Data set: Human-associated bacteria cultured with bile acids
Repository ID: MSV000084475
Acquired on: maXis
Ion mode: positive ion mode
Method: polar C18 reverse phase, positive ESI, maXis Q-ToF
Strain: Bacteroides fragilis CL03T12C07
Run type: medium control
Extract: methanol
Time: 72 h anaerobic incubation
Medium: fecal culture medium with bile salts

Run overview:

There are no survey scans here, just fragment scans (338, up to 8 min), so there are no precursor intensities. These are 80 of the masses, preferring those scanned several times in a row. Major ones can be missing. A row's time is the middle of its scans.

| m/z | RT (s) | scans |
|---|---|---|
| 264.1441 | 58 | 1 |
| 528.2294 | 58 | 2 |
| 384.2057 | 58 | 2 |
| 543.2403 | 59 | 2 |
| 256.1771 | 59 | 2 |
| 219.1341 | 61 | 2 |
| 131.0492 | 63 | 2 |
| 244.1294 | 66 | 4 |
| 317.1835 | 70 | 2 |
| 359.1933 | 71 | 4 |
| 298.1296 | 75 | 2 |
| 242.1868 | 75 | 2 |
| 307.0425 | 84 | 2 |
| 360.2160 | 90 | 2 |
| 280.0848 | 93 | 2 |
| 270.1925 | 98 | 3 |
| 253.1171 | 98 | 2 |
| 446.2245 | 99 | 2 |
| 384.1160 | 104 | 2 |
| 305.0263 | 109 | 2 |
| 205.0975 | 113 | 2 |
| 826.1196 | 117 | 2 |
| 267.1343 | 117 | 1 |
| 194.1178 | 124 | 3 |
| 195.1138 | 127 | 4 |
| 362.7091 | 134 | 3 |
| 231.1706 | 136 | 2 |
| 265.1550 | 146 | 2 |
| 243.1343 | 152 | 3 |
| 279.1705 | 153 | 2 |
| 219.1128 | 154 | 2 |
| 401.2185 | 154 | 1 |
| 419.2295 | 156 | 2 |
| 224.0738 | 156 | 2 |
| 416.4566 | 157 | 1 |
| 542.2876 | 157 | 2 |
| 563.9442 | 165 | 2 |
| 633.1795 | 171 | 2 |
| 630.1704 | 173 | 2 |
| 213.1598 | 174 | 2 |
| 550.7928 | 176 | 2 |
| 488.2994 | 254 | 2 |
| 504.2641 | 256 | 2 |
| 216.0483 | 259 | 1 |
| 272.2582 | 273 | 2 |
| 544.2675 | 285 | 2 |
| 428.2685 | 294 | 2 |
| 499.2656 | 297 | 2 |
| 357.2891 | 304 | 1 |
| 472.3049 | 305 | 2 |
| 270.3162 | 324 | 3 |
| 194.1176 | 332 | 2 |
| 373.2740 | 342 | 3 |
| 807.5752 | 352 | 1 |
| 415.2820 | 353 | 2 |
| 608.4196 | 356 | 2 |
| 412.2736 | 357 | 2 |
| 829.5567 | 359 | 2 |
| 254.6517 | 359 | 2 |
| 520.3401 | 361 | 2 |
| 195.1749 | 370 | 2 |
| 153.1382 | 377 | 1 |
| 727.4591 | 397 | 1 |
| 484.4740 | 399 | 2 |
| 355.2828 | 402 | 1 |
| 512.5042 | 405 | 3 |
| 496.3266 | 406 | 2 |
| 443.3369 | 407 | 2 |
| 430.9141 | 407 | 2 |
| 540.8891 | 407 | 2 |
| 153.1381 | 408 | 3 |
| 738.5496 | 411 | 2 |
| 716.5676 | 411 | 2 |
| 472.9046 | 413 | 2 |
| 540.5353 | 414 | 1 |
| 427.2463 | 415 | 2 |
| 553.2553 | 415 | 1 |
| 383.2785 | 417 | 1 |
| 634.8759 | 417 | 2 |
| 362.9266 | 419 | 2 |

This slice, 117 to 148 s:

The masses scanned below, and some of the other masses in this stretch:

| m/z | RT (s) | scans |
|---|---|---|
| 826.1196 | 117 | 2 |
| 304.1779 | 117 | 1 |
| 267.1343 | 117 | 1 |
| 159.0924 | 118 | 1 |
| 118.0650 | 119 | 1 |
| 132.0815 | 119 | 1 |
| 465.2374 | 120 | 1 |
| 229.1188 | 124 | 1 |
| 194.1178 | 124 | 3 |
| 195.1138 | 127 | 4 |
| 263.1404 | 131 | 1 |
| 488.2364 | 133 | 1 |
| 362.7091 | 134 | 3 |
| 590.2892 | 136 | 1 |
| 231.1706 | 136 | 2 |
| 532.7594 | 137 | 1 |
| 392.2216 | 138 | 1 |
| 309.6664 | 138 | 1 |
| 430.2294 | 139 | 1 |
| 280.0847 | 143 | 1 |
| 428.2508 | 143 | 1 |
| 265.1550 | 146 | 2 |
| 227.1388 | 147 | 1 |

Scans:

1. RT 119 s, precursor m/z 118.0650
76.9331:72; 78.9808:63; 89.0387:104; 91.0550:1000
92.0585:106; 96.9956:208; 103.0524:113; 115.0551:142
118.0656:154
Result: Composition C8H8N+; not identified further. This scan alone may not settle the call. Estimated probability 0.96.
Peak formulas, by exact mass:
89.0387 C7H5+ loss of CH3N
91.0550 C7H7+ loss of HCN
118.0656 C8H8N+ precursor

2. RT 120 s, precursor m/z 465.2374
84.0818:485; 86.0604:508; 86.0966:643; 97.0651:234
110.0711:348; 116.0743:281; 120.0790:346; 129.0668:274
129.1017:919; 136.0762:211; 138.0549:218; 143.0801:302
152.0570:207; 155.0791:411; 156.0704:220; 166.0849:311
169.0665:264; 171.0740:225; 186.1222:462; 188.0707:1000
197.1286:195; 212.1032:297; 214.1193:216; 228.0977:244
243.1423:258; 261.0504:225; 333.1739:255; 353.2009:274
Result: Fragments with one fitting formula: 136.0762 C8H10NO+, 110.0711 C5H8N3+, 97.0651 C6H9O+, 86.0966 C5H12N+, 86.0604 C4H8NO+. Often a marker: 136.0762 (tyrosine immonium), 110.0711 (histidine immonium), 86.0966 (leucine or isoleucine immonium); isomers are possible.

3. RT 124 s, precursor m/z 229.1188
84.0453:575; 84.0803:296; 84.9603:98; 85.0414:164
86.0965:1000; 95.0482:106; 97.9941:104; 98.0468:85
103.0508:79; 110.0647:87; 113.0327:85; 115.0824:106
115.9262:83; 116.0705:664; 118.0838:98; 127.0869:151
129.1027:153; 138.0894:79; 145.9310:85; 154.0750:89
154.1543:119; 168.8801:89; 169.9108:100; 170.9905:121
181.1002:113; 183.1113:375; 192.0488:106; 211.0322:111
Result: Ion C10H17N2O4+, likely [M+H]+ of C10H16N2O4; structure open. Estimated probability 0.77.
Peak formulas, by exact mass:
84.0453 C4H6NO+
84.0803 C5H10N+
86.0965 C5H12N+
95.0482 C6H7O+
103.0508 C3H7N2O2+
116.0705 C5H10NO2+
127.0869 C6H11N2O+
129.1027 C6H13N2O+
Structure candidates for C10H16N2O4 [M+H]+, most likely first:
Pyroglutamylvaline, CC(C)C(NC(=O)C1CCC(=O)N1)C(=O)O 0.10
something else 0.90

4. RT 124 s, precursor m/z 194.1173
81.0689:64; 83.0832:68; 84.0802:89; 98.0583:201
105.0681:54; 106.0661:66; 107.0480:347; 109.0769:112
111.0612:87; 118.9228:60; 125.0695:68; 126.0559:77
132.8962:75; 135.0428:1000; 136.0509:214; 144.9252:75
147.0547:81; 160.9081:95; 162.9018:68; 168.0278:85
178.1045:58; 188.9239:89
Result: Composition C11H16NO2+; not identified further.

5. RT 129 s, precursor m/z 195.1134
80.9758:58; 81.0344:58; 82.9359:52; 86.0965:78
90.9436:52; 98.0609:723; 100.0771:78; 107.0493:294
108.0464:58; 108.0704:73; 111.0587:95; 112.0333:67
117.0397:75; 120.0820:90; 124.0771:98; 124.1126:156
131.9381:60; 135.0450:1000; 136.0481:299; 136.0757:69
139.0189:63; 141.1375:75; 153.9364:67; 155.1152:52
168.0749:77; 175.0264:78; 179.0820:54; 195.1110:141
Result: Composition C10H15N2O2+; not identified further. This scan alone may not settle the call. Estimated probability 0.96.
Peak formulas, by exact mass:
81.0344 C5H5O+
86.0965 C5H12N+
98.0609 C5H8NO+ loss of C5H7NO
107.0493 C7H7O+ loss of C3H8N2O
124.1126 C8H14N+ loss of C2HNO2
135.0450 C8H7O2+ loss of C2H8N2
136.0757 C8H10NO+ loss of C2H5NO
179.0820 C9H11N2O2+ loss of CH4
195.1110 C10H15N2O2+ precursor

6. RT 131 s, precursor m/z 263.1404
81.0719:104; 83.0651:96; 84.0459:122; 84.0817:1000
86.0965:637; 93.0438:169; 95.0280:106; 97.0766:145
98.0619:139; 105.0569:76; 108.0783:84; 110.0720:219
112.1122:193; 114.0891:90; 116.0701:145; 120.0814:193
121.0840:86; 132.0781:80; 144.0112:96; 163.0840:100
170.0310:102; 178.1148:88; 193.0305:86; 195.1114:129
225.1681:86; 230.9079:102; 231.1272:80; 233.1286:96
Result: Best ion formula, uncertain: C14H19N2O3+. This scan alone may not settle the call. Estimated probability 0.72.
Peak formulas, by exact mass:
84.0817 C5H10N+
86.0965 C5H12N+
93.0438 C5H5N2+
97.0766 C5H9N2+
112.1122 C7H14N+
116.0701 C5H10NO2+
120.0814 C8H10N+
233.1286 C13H17N2O2+ loss of CH2O

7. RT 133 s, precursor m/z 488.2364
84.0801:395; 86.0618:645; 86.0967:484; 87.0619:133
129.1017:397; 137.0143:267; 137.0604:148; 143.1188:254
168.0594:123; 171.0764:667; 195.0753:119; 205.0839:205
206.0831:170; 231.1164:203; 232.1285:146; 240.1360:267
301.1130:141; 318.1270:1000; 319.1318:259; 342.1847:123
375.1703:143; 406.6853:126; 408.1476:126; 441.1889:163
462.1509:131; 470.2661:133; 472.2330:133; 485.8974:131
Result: Best ion formula, uncertain: C20H34N5O9+. Estimated probability 0.66.
Peak formulas, by exact mass:
84.0801 C5H10N+
86.0967 C5H12N+
129.1017 C6H13N2O+
137.0604 C8H9O2+
143.1188 C7H15N2O+
171.0764 C7H11N2O3+
205.0839 C10H11N3O2+•
206.0831 C14H10N2+•
232.1285 C9H18N3O4+
301.1130 C11H17N4O6+
318.1270 C7H20N5O9+
Structure candidates for C20H33N5O9 [M+H]+, most likely first:
Ac-SDKP, CC(=O)NC(CO)C(=O)NC(CC(=O)O)C(=O)NC(CCCCN)C(=O)N1CCCC1C(=O)O 0.43
something else 0.57

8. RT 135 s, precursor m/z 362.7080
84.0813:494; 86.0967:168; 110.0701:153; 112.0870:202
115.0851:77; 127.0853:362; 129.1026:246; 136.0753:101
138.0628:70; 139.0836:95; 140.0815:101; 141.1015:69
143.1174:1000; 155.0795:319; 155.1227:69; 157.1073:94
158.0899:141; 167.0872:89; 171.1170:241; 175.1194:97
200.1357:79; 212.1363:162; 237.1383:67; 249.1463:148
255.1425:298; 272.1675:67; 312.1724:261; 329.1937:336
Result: Fragments with one fitting formula: 140.0815 C6H10N3O+, 129.1026 C6H13N2O+, 86.0967 C5H12N+, 84.0813 C5H10N+. Often a marker: 86.0967 (leucine or isoleucine immonium), 84.0813 (lysine or pipecolate immonium); isomers are possible.

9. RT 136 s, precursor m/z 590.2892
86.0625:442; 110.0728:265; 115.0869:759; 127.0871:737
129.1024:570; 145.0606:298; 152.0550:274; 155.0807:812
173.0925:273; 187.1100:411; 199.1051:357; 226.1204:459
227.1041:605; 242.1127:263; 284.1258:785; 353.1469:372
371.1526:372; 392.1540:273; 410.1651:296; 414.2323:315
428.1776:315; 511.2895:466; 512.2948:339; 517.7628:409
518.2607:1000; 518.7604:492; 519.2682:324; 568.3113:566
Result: Fragments with one fitting formula: 145.0606 C5H9N2O3+, 129.1024 C6H13N2O+, 127.0871 C6H11N2O+, 115.0869 C5H11N2O+.

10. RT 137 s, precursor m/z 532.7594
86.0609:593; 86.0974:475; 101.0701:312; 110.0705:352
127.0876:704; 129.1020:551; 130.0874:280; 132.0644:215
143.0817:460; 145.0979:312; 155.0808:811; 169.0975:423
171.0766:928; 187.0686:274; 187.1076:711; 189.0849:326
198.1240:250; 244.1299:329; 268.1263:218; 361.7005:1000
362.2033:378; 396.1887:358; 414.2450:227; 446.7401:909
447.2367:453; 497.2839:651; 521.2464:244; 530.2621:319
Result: Fragments with one fitting formula: 110.0705 C5H8N3+, 101.0701 C4H9N2O+, 86.0609 C4H8NO+. Often a marker: 110.0705 (histidine immonium); isomers are possible.

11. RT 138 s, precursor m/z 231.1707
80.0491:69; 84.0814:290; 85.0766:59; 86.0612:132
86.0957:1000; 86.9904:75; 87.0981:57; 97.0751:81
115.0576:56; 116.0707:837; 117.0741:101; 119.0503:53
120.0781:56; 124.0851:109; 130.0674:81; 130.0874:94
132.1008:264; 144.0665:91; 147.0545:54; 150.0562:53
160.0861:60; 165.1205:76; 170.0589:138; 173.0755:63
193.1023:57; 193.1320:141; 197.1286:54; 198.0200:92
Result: Ion C11H23N2O3+, likely [M+H]+ of C11H22N2O3; structure open. Estimated probability 0.77.
Peak formulas, by exact mass:
80.0491 C5H6N+
84.0814 C5H10N+
85.0766 C4H9N2+
86.0957 C5H12N+
97.0751 C5H9N2+
116.0707 C5H10NO2+
197.1286 C10H17N2O2+

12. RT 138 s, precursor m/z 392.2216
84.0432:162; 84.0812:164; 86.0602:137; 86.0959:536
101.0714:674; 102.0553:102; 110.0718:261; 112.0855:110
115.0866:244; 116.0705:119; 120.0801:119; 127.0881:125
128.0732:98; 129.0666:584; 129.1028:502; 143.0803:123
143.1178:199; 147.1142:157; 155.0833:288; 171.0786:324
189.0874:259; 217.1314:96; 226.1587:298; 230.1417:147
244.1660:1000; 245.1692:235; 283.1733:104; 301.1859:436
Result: Fragments with one fitting formula: 129.1028 C6H13N2O+, 120.0801 C8H10N+, 116.0705 C5H10NO2+, 115.0866 C5H11N2O+, 102.0553 C4H8NO2+, 101.0714 C4H9N2O+, 86.0959 C5H12N+, 86.0602 C4H8NO+, 84.0812 C5H10N+. Often a marker: 86.0959 (leucine or isoleucine immonium), 84.0812 (lysine or pipecolate immonium); isomers are possible.

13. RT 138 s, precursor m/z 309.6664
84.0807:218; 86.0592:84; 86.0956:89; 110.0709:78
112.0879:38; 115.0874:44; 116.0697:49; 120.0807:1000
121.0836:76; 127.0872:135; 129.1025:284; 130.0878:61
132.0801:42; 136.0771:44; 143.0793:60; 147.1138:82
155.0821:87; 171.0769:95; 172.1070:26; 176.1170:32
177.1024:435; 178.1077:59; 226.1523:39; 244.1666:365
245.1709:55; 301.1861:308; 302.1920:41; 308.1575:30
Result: Fragments with one fitting formula: 86.0956 C5H12N+, 86.0592 C4H8NO+, 84.0807 C5H10N+. Often a marker: 84.0807 (lysine or pipecolate immonium); isomers are possible.

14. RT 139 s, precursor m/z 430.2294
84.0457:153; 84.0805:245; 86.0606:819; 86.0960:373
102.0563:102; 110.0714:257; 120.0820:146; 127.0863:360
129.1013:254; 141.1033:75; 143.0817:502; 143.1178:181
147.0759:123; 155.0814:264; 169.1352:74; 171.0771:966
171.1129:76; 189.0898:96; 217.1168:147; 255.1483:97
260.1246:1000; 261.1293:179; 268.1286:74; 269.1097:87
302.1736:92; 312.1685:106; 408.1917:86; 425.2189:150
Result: Best ion formula, uncertain: C18H32N5O7+. Estimated probability 0.58.
Peak formulas, by exact mass:
84.0805 C5H10N+
86.0606 C4H8NO+
86.0960 C5H12N+
110.0714 C5H8N3+
127.0863 C6H11N2O+
129.1013 C6H13N2O+
143.0817 C6H11N2O2+
143.1178 C7H15N2O+
147.0759 C5H11N2O3+
155.0814 C7H11N2O2+
171.0771 C7H11N2O3+
171.1129 C8H15N2O2+
255.1483 C16H19N2O+
260.1246 C10H18N3O5+
268.1286 C12H18N3O4+
269.1097 C7H17N4O7+
312.1685 C15H24N2O5+•

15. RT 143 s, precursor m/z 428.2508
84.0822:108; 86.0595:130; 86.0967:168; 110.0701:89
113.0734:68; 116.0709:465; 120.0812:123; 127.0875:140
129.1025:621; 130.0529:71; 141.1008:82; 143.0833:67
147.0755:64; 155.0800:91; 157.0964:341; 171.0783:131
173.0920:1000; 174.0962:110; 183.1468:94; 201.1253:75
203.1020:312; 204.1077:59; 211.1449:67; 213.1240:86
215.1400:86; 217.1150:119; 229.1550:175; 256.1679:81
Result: Ion C19H34N5O6+, likely [M+H]+ of C19H33N5O6; structure open. Estimated probability 0.79.
Peak formulas, by exact mass:
86.0595 C4H8NO+
86.0967 C5H12N+
116.0709 C5H10NO2+
120.0812 C8H10N+
127.0875 C6H11N2O+
129.1025 C6H13N2O+
147.0755 C5H11N2O3+
157.0964 C7H13N2O2+
171.0783 C10H9N3+•
173.0920 C7H13N2O3+
203.1020 C8H15N2O4+
211.1449 C11H19N2O2+
213.1240 C10H17N2O3+
215.1400 C10H19N2O3+
229.1550 C11H21N2O3+
Structure candidates for C19H33N5O6 [M+H]+, most likely first:
CC(C)C(NC(=O)CN)C(=O)NC(C(=O)NCC(=O)N1CCCC1C(=O)O)C(C)C (in silico) 0.10
something else 0.90

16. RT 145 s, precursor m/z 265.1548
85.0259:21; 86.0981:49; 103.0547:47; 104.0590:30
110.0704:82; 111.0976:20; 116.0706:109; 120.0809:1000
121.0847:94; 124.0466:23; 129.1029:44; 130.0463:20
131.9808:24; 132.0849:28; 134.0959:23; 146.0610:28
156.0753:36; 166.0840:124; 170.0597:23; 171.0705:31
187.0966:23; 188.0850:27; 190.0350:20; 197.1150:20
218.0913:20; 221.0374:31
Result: Ion C14H21N2O3+, likely [M+H]+ of C14H20N2O3; structure open. This scan alone may not settle the call. Estimated probability 0.87.
Peak formulas, by exact mass:
103.0547 C8H7+
116.0706 C5H10NO2+
120.0809 C8H10N+
129.1029 C6H13N2O+

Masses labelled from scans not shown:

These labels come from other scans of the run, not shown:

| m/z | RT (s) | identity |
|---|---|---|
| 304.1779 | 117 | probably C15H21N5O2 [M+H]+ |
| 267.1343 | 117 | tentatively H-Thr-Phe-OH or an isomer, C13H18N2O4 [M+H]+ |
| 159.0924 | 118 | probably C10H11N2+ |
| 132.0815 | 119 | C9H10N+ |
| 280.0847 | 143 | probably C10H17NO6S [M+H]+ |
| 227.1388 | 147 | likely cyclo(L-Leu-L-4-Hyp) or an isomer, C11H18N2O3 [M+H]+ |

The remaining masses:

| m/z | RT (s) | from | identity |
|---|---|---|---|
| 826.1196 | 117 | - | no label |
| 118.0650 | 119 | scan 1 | probably C8H8N+ |
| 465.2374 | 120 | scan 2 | no label |
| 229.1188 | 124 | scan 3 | probably C10H16N2O4 [M+H]+ |
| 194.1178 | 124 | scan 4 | probably C11H16NO2+ |
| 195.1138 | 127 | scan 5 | probably C10H15N2O2+ |
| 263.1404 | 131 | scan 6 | tentatively C14H19N2O3+ |
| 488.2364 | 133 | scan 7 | tentatively C20H34N5O9+ |
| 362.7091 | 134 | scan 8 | no label |
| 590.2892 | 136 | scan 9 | no label |
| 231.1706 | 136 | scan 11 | probably C11H22N2O3 [M+H]+ |
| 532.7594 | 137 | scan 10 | no label |
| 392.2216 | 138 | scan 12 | no label |
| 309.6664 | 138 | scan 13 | no label |
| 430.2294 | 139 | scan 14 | tentatively C18H32N5O7+ |
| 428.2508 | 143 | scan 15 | probably C19H33N5O6 [M+H]+ |
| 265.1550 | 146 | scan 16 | probably C14H20N2O3 [M+H]+ |